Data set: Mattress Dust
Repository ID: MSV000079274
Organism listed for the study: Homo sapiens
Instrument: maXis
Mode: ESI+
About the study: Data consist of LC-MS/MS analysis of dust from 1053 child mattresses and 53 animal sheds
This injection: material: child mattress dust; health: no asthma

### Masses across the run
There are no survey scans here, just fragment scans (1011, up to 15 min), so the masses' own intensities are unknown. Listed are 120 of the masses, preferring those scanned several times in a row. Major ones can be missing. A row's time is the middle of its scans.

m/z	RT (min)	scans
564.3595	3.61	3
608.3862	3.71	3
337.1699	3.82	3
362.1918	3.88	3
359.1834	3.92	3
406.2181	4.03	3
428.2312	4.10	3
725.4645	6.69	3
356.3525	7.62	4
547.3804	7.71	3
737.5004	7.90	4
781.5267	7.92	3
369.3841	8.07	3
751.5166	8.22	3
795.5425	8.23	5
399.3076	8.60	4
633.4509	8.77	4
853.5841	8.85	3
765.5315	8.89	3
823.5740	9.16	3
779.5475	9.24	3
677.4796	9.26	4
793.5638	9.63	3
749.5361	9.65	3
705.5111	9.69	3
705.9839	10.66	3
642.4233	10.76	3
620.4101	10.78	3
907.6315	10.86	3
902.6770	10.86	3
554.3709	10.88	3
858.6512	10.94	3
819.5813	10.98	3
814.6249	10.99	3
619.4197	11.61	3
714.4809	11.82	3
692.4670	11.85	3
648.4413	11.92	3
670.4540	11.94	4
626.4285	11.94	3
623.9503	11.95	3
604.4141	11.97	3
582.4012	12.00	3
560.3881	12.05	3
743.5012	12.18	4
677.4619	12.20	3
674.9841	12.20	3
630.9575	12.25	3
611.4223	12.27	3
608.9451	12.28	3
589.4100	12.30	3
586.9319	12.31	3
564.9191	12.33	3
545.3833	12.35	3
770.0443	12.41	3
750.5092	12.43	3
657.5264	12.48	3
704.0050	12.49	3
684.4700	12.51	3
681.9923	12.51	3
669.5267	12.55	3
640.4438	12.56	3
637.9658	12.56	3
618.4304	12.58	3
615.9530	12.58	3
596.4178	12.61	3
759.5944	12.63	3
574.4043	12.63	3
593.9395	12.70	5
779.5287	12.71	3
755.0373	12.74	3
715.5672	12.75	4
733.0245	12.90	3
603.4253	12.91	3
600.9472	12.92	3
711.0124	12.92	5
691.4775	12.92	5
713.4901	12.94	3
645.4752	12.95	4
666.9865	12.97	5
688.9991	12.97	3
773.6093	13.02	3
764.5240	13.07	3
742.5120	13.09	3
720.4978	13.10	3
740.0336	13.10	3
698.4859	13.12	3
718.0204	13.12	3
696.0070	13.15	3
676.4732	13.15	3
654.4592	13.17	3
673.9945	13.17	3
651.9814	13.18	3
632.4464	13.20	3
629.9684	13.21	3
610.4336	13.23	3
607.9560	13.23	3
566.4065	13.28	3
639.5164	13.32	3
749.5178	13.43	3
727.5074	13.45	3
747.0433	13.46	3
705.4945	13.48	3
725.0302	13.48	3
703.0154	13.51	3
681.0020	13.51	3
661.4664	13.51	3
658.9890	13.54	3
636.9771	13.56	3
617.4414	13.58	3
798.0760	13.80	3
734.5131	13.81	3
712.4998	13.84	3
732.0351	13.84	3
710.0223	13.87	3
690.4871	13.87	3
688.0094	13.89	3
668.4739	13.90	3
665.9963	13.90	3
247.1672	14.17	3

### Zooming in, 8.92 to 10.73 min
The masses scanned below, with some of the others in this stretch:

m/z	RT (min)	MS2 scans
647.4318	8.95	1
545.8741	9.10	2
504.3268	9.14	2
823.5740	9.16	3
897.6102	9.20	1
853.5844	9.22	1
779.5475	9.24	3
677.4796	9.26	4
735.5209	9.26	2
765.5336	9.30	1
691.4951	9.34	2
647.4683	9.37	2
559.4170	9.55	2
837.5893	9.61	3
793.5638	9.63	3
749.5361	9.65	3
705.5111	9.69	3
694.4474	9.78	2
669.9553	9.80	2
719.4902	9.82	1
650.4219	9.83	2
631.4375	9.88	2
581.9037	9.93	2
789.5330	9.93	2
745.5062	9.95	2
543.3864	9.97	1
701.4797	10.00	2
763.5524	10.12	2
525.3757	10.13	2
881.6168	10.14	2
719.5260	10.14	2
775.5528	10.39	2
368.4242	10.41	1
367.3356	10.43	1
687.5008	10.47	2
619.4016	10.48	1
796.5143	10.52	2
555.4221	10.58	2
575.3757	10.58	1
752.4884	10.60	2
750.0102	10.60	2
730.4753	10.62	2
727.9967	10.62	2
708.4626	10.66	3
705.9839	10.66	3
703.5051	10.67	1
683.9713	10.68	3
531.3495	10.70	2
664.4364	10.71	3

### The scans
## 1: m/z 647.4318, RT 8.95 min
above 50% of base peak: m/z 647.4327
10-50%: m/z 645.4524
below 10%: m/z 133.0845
The ion is C32H64NaO11+. Another ion of the same compound would help confirm this.

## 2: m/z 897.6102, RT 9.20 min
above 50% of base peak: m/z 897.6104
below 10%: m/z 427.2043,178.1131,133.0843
The ion is C44H90NaO16+. Another ion of the same compound would help confirm this.

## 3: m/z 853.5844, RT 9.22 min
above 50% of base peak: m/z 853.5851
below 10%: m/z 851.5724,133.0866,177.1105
Ion C42H86NaO15+, likely [M+Na]+ of C42H86O15; structure open. Another ion of the same compound would help confirm this. Estimated probability 0.84.

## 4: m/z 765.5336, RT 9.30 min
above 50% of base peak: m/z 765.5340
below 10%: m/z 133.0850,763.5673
Tentative composition C38H78NaO13+. Another ion of the same compound would help confirm this. Estimated probability 0.72.

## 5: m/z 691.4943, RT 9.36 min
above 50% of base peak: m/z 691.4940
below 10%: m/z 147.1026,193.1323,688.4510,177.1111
Ion C35H72NaO11+, likely [M+Na]+ of C35H72O11; structure open. This scan alone may not settle the call. Estimated probability 0.75.
Structure candidates for C35H72O11 [M+Na]+, most likely first: CCCCCCCCCCCCCCCOCCOCCOCCOCCOCCOCCOCCOCCOCCOCCO: 32% | CCCCCCCCCCCCCOCCOCCOCCOCCOCCOCCOCCOCCOCCOCCOCC: 6% | CCCCCCCCCCCCOCC(C)OCC(C)OCC(C)OCCOCCOCCOCCOCCOCCOCCO: 3% | other: 59%

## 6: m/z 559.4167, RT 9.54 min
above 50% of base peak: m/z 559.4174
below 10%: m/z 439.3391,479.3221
Tentative composition C29H60NaO8+. This scan alone may not settle the call. Estimated probability 0.72.
Structure candidates for C29H60O8 [M+Na]+, most likely first: CCCCCCCCCCCCCOCCOCCOCCOCCOCCOCCOCCOCC: 23% | CCCCCCCCCCCCCCCOCCOCCOCCOCCOCCOCCOCCO: 9% | other: 68%

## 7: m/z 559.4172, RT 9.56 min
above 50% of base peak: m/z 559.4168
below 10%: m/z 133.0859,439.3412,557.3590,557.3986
Tentative composition C29H60NaO8+. This scan alone may not settle the call. Estimated probability 0.72.
Structure candidates for C29H60O8 [M+Na]+, most likely first: CCCCCCCCCCCCCOCCOCCOCCOCCOCCOCCOCCOCC: 23% | CCCCCCCCCCCCCCCOCCOCCOCCOCCOCCOCCOCCO: 9% | other: 68%

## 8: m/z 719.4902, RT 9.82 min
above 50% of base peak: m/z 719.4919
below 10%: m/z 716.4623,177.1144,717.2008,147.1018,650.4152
Tentative composition C36H72NaO12+. Another ion of the same compound would help confirm this.

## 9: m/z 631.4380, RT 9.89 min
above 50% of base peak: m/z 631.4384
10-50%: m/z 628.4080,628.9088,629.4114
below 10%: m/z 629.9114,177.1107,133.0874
Tentative composition C32H64NaO10+.

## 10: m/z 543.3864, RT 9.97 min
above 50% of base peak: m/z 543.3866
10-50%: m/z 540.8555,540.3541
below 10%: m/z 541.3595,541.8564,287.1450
The ion is C28H56NaO8+. Another ion of the same compound would help confirm this.

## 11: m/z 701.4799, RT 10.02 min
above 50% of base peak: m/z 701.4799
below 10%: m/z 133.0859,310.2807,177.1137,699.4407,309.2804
Ion C36H70NaO11+, likely [M+Na]+ of C36H70O11; structure open. Estimated probability 0.78.
Structure candidates for C36H70O11 [M+Na]+, most likely first: CCCCCCCCC=CCCCCCCCC(=O)OCCOCCOCCOCCOCCOCCOCCOCCOCCO: 44% | other: 56%

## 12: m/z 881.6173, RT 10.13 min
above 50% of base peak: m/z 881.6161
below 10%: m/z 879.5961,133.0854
Tentative composition C44H90NaO15+. Another ion of the same compound would help confirm this.

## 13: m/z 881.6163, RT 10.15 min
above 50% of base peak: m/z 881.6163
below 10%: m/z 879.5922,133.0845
Tentative composition C44H90NaO15+. Another ion of the same compound would help confirm this.

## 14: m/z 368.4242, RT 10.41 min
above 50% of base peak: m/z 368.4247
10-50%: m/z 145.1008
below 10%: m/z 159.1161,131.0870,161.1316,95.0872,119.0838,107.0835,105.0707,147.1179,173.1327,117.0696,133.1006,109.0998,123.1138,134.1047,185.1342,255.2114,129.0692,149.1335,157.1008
Low-mass fragments fit 149.1335 C11H17+, 95.0872 C7H11+. Candidate ion formulas, none certain: C25H54N+ 0.70.

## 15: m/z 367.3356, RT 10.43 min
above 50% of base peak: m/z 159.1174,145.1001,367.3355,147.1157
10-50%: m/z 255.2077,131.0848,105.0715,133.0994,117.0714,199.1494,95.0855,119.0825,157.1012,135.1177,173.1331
The ion is C27H43+. Estimated probability 0.98.
Structure candidates for C27H46O2 [M+H-2H2O]+, most likely first: CC(C)CCCC(C)C1CCC2(O)C3CC=C4CC(O)CCC4(C)C3CCC12C: 10% | 22R-hydroxycholesterol (LMST01010086), CC(C)CCC(O)C(C)C1CCC2C3CC=C4CC(O)CCC4(C)C3CCC12C: 5% | 7alpha-Hydroxycholesterol, CC(C)CCCC(C)C1CCC2C3C(O)C=C4CC(O)CCC4(C)C3CCC12C: 5% | CC(C)CCCC(C)C1(O)CCC2C3CC=C4CC(O)CCC4(C)C3CCC21C: 4% | other: 76%

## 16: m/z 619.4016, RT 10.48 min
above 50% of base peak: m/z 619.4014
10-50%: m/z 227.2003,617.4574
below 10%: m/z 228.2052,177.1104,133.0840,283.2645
Tentatively CCCCCCCCCCCC(=O)OCCOCCOCCOCCOCCOCCOCCOCCOCCO or a related isomer (C30H60O11, [M+Na]+). Estimated probability 0.63.

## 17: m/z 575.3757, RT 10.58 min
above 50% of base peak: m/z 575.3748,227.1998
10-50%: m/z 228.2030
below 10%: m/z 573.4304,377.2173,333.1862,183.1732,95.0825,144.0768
Tentative composition C28H56NaO10+. Estimated probability 0.60.
Structure candidates for C28H56O10 [M+Na]+, most likely first: CCCCCCCCCCCC(=O)OCCOCCOCCOCCOCCOCCOCCOCCO: 43% | other: 57%

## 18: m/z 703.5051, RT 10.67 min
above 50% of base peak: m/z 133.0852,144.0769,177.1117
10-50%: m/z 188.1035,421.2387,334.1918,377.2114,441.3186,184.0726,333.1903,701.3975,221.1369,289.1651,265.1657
Tentative composition C36H72NaO11+. Another ion of the same compound would help confirm this. Estimated probability 0.68.

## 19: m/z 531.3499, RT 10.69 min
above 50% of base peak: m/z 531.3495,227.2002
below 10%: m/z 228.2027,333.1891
Candidate ion formulas, none certain: C28H51O9+ 0.14.

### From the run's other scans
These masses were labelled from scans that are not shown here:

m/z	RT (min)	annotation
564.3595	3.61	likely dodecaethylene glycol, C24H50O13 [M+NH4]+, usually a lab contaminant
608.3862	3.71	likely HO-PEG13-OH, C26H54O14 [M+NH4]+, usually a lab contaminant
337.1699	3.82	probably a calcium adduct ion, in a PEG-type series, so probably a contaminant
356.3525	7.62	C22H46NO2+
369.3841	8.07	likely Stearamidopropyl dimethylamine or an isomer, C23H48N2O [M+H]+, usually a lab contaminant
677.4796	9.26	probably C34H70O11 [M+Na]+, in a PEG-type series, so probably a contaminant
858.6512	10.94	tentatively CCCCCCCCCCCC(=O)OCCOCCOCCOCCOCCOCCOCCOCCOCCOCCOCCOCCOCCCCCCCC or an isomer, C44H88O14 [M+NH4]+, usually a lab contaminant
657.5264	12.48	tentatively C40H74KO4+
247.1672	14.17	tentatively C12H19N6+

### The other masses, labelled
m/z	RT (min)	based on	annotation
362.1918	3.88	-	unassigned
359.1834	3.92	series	probably a PEG-type polymer or detergent, one of a series with steps of C2H4O
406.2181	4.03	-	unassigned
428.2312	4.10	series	probably a PEG-type polymer or detergent, one of a series with steps of C2H4O
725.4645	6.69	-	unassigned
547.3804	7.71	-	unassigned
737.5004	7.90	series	probably a PEG-type polymer or detergent, one of a series with steps of C2H4O
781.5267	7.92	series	probably a PEG-type polymer or detergent, one of a series with steps of C2H4O
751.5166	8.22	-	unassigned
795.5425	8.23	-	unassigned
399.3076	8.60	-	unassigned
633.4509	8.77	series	probably a PEG-type polymer or detergent, one of a series with steps of C2H4O
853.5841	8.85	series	probably a PEG-type polymer or detergent, one of a series with steps of C2H4O
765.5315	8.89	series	probably a PEG-type polymer or detergent, one of a series with steps of C2H4O
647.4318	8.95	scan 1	probably C32H64NaO11+
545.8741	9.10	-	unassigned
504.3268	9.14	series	probably a PEG-type polymer or detergent, one of a series with steps of C2H4O
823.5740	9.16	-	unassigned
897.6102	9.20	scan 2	probably C44H90NaO16+, in a PEG-type series, so probably a contaminant
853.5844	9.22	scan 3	probably C42H86O15 [M+Na]+, in a PEG-type series, so probably a contaminant
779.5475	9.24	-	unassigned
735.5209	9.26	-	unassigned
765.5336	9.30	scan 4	tentatively C38H78NaO13+, in a PEG-type series, so probably a contaminant
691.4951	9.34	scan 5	probably C35H72O11 [M+Na]+
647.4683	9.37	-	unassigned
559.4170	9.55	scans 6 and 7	tentatively C29H60NaO8+
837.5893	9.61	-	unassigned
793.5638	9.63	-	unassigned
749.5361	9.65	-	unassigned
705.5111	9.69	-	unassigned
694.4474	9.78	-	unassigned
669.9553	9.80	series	probably a PEG-type polymer or detergent, one of a series with steps of C2H4O
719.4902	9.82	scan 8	tentatively C36H72NaO12+, in a PEG-type series, so probably a contaminant
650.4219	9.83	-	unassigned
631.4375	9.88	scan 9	tentatively C32H64NaO10+, in a PEG-type series, so probably a contaminant
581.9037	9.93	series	probably a PEG-type polymer or detergent, one of a series with steps of C2H4O
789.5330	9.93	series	probably a PEG-type polymer or detergent, one of a series with steps of C2H4O
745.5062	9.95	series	probably a PEG-type polymer or detergent, one of a series with steps of C2H4O
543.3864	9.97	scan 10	probably C28H56NaO8+, in a PEG-type series, so probably a contaminant
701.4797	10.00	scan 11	probably C36H70O11 [M+Na]+, in a PEG-type series, so probably a contaminant
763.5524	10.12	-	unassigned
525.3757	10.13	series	probably a PEG-type polymer or detergent, one of a series with steps of C2H4O
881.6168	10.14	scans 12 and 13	tentatively C44H90NaO15+
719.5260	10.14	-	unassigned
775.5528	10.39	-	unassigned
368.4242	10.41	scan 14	unassigned
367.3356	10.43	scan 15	C27H43+
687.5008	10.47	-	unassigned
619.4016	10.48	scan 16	tentatively CCCCCCCCCCCC(=O)OCCOCCOCCOCCOCCOCCOCCOCCOCCO or an isomer, C30H60O11 [M+Na]+, usually a lab contaminant
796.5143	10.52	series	probably a PEG-type polymer or detergent, one of a series with steps of C2H4O
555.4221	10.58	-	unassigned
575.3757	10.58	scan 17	tentatively C28H56NaO10+
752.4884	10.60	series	probably a PEG-type polymer or detergent, one of a series with steps of C2H4O
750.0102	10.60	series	probably a PEG-type polymer or detergent, one of a series with steps of C2H4O
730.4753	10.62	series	probably a PEG-type polymer or detergent, one of a series with steps of C2H4O
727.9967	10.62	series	probably a PEG-type polymer or detergent, one of a series with steps of C2H4O
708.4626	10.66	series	probably a PEG-type polymer or detergent, one of a series with steps of C2H4O
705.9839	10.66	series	probably a PEG-type polymer or detergent, one of a series with steps of C2H4O
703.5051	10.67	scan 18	tentatively C36H72NaO11+
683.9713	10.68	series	probably a PEG-type polymer or detergent, one of a series with steps of C2H4O
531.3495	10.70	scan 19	unassigned
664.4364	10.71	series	probably a PEG-type polymer or detergent, one of a series with steps of C2H4O
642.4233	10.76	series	probably a PEG-type polymer or detergent, one of a series with steps of C2H4O
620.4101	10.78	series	probably a PEG-type polymer or detergent, one of a series with steps of C2H4O
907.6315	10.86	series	probably a PEG-type polymer or detergent, one of a series with steps of C2H4O
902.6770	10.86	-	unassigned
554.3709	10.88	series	probably a PEG-type polymer or detergent, one of a series with steps of C2H4O
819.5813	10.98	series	probably a PEG-type polymer or detergent, one of a series with steps of C2H4O
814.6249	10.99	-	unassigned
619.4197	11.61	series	probably a PEG-type polymer or detergent, one of a series with steps of C2H4O
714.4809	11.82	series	probably a PEG-type polymer or detergent, one of a series with steps of C2H4O
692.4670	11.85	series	probably a PEG-type polymer or detergent, one of a series with steps of C2H4O
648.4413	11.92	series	probably a PEG-type polymer or detergent, one of a series with steps of C2H4O
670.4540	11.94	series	probably a PEG-type polymer or detergent, one of a series with steps of C2H4O
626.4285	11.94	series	probably a PEG-type polymer or detergent, one of a series with steps of C2H4O
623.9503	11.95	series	probably a PEG-type polymer or detergent, one of a series with steps of C2H4O
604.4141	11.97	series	probably a PEG-type polymer or detergent, one of a series with steps of C2H4O
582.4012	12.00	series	probably a PEG-type polymer or detergent, one of a series with steps of C2H4O
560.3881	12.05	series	probably a PEG-type polymer or detergent, one of a series with steps of C2H4O
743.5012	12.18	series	probably a PEG-type polymer or detergent, one of a series with steps of C2H4O
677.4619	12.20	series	probably a PEG-type polymer or detergent, one of a series with steps of C2H4O
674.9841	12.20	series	probably a PEG-type polymer or detergent, one of a series with steps of C2H4O
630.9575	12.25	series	probably a PEG-type polymer or detergent, one of a series with steps of C2H4O
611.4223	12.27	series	probably a PEG-type polymer or detergent, one of a series with steps of C2H4O
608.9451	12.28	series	probably a PEG-type polymer or detergent, one of a series with steps of C2H4O
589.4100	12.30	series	probably a PEG-type polymer or detergent, one of a series with steps of C2H4O
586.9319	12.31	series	probably a PEG-type polymer or detergent, one of a series with steps of C2H4O
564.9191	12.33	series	probably a PEG-type polymer or detergent, one of a series with steps of C2H4O
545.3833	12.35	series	probably a PEG-type polymer or detergent, one of a series with steps of C2H4O
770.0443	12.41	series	probably a PEG-type polymer or detergent, one of a series with steps of C2H4O
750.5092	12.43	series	probably a PEG-type polymer or detergent, one of a series with steps of C2H4O
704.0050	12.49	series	probably a PEG-type polymer or detergent, one of a series with steps of C2H4O
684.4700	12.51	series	probably a PEG-type polymer or detergent, one of a series with steps of C2H4O
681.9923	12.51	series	probably a PEG-type polymer or detergent, one of a series with steps of C2H4O
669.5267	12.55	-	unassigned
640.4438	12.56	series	probably a PEG-type polymer or detergent, one of a series with steps of C2H4O
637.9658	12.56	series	probably a PEG-type polymer or detergent, one of a series with steps of C2H4O
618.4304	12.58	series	probably a PEG-type polymer or detergent, one of a series with steps of C2H4O
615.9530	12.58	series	probably a PEG-type polymer or detergent, one of a series with steps of C2H4O
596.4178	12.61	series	probably a PEG-type polymer or detergent, one of a series with steps of C2H4O
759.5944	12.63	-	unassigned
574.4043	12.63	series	probably a PEG-type polymer or detergent, one of a series with steps of C2H4O
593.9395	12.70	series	probably a PEG-type polymer or detergent, one of a series with steps of C2H4O
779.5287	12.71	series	probably a PEG-type polymer or detergent, one of a series with steps of C2H4O
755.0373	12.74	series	probably a PEG-type polymer or detergent, one of a series with steps of C2H4O
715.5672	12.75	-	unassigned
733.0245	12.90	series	probably a PEG-type polymer or detergent, one of a series with steps of C2H4O
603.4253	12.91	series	probably a PEG-type polymer or detergent, one of a series with steps of C2H4O
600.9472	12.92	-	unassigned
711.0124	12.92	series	probably a PEG-type polymer or detergent, one of a series with steps of C2H4O
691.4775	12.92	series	probably a PEG-type polymer or detergent, one of a series with steps of C2H4O
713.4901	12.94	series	probably a PEG-type polymer or detergent, one of a series with steps of C2H4O
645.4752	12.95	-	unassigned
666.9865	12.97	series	probably a PEG-type polymer or detergent, one of a series with steps of C2H4O
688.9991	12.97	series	probably a PEG-type polymer or detergent, one of a series with steps of C2H4O
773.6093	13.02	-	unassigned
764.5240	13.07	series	probably a PEG-type polymer or detergent, one of a series with steps of C2H4O
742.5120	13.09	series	probably a PEG-type polymer or detergent, one of a series with steps of C2H4O
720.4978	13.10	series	probably a PEG-type polymer or detergent, one of a series with steps of C2H4O
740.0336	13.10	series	probably a PEG-type polymer or detergent, one of a series with steps of C2H4O
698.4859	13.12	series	probably a PEG-type polymer or detergent, one of a series with steps of C2H4O
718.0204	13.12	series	probably a PEG-type polymer or detergent, one of a series with steps of C2H4O
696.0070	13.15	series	probably a PEG-type polymer or detergent, one of a series with steps of C2H4O
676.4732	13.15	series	probably a PEG-type polymer or detergent, one of a series with steps of C2H4O
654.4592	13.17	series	probably a PEG-type polymer or detergent, one of a series with steps of C2H4O
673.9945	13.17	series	probably a PEG-type polymer or detergent, one of a series with steps of C2H4O
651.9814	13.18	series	probably a PEG-type polymer or detergent, one of a series with steps of C2H4O
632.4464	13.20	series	probably a PEG-type polymer or detergent, one of a series with steps of C2H4O
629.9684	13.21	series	probably a PEG-type polymer or detergent, one of a series with steps of C2H4O
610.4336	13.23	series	probably a PEG-type polymer or detergent, one of a series with steps of C2H4O
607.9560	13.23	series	probably a PEG-type polymer or detergent, one of a series with steps of C2H4O
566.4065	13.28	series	probably a PEG-type polymer or detergent, one of a series with steps of C2H4O
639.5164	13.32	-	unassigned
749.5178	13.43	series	probably a PEG-type polymer or detergent, one of a series with steps of C2H4O
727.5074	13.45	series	probably a PEG-type polymer or detergent, one of a series with steps of C2H4O
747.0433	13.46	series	probably a PEG-type polymer or detergent, one of a series with steps of C2H4O
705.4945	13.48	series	probably a PEG-type polymer or detergent, one of a series with steps of C2H4O
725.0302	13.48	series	probably a PEG-type polymer or detergent, one of a series with steps of C2H4O
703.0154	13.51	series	probably a PEG-type polymer or detergent, one of a series with steps of C2H4O
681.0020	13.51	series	probably a PEG-type polymer or detergent, one of a series with steps of C2H4O
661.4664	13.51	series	probably a PEG-type polymer or detergent, one of a series with steps of C2H4O
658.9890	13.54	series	probably a PEG-type polymer or detergent, one of a series with steps of C2H4O
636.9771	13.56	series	probably a PEG-type polymer or detergent, one of a series with steps of C2H4O
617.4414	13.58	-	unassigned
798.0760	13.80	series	probably a PEG-type polymer or detergent, one of a series with steps of C2H4O
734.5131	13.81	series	probably a PEG-type polymer or detergent, one of a series with steps of C2H4O
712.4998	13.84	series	probably a PEG-type polymer or detergent, one of a series with steps of C2H4O
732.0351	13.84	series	probably a PEG-type polymer or detergent, one of a series with steps of C2H4O
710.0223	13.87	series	probably a PEG-type polymer or detergent, one of a series with steps of C2H4O
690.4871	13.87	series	probably a PEG-type polymer or detergent, one of a series with steps of C2H4O
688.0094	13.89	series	probably a PEG-type polymer or detergent, one of a series with steps of C2H4O
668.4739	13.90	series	probably a PEG-type polymer or detergent, one of a series with steps of C2H4O
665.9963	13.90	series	probably a PEG-type polymer or detergent, one of a series with steps of C2H4O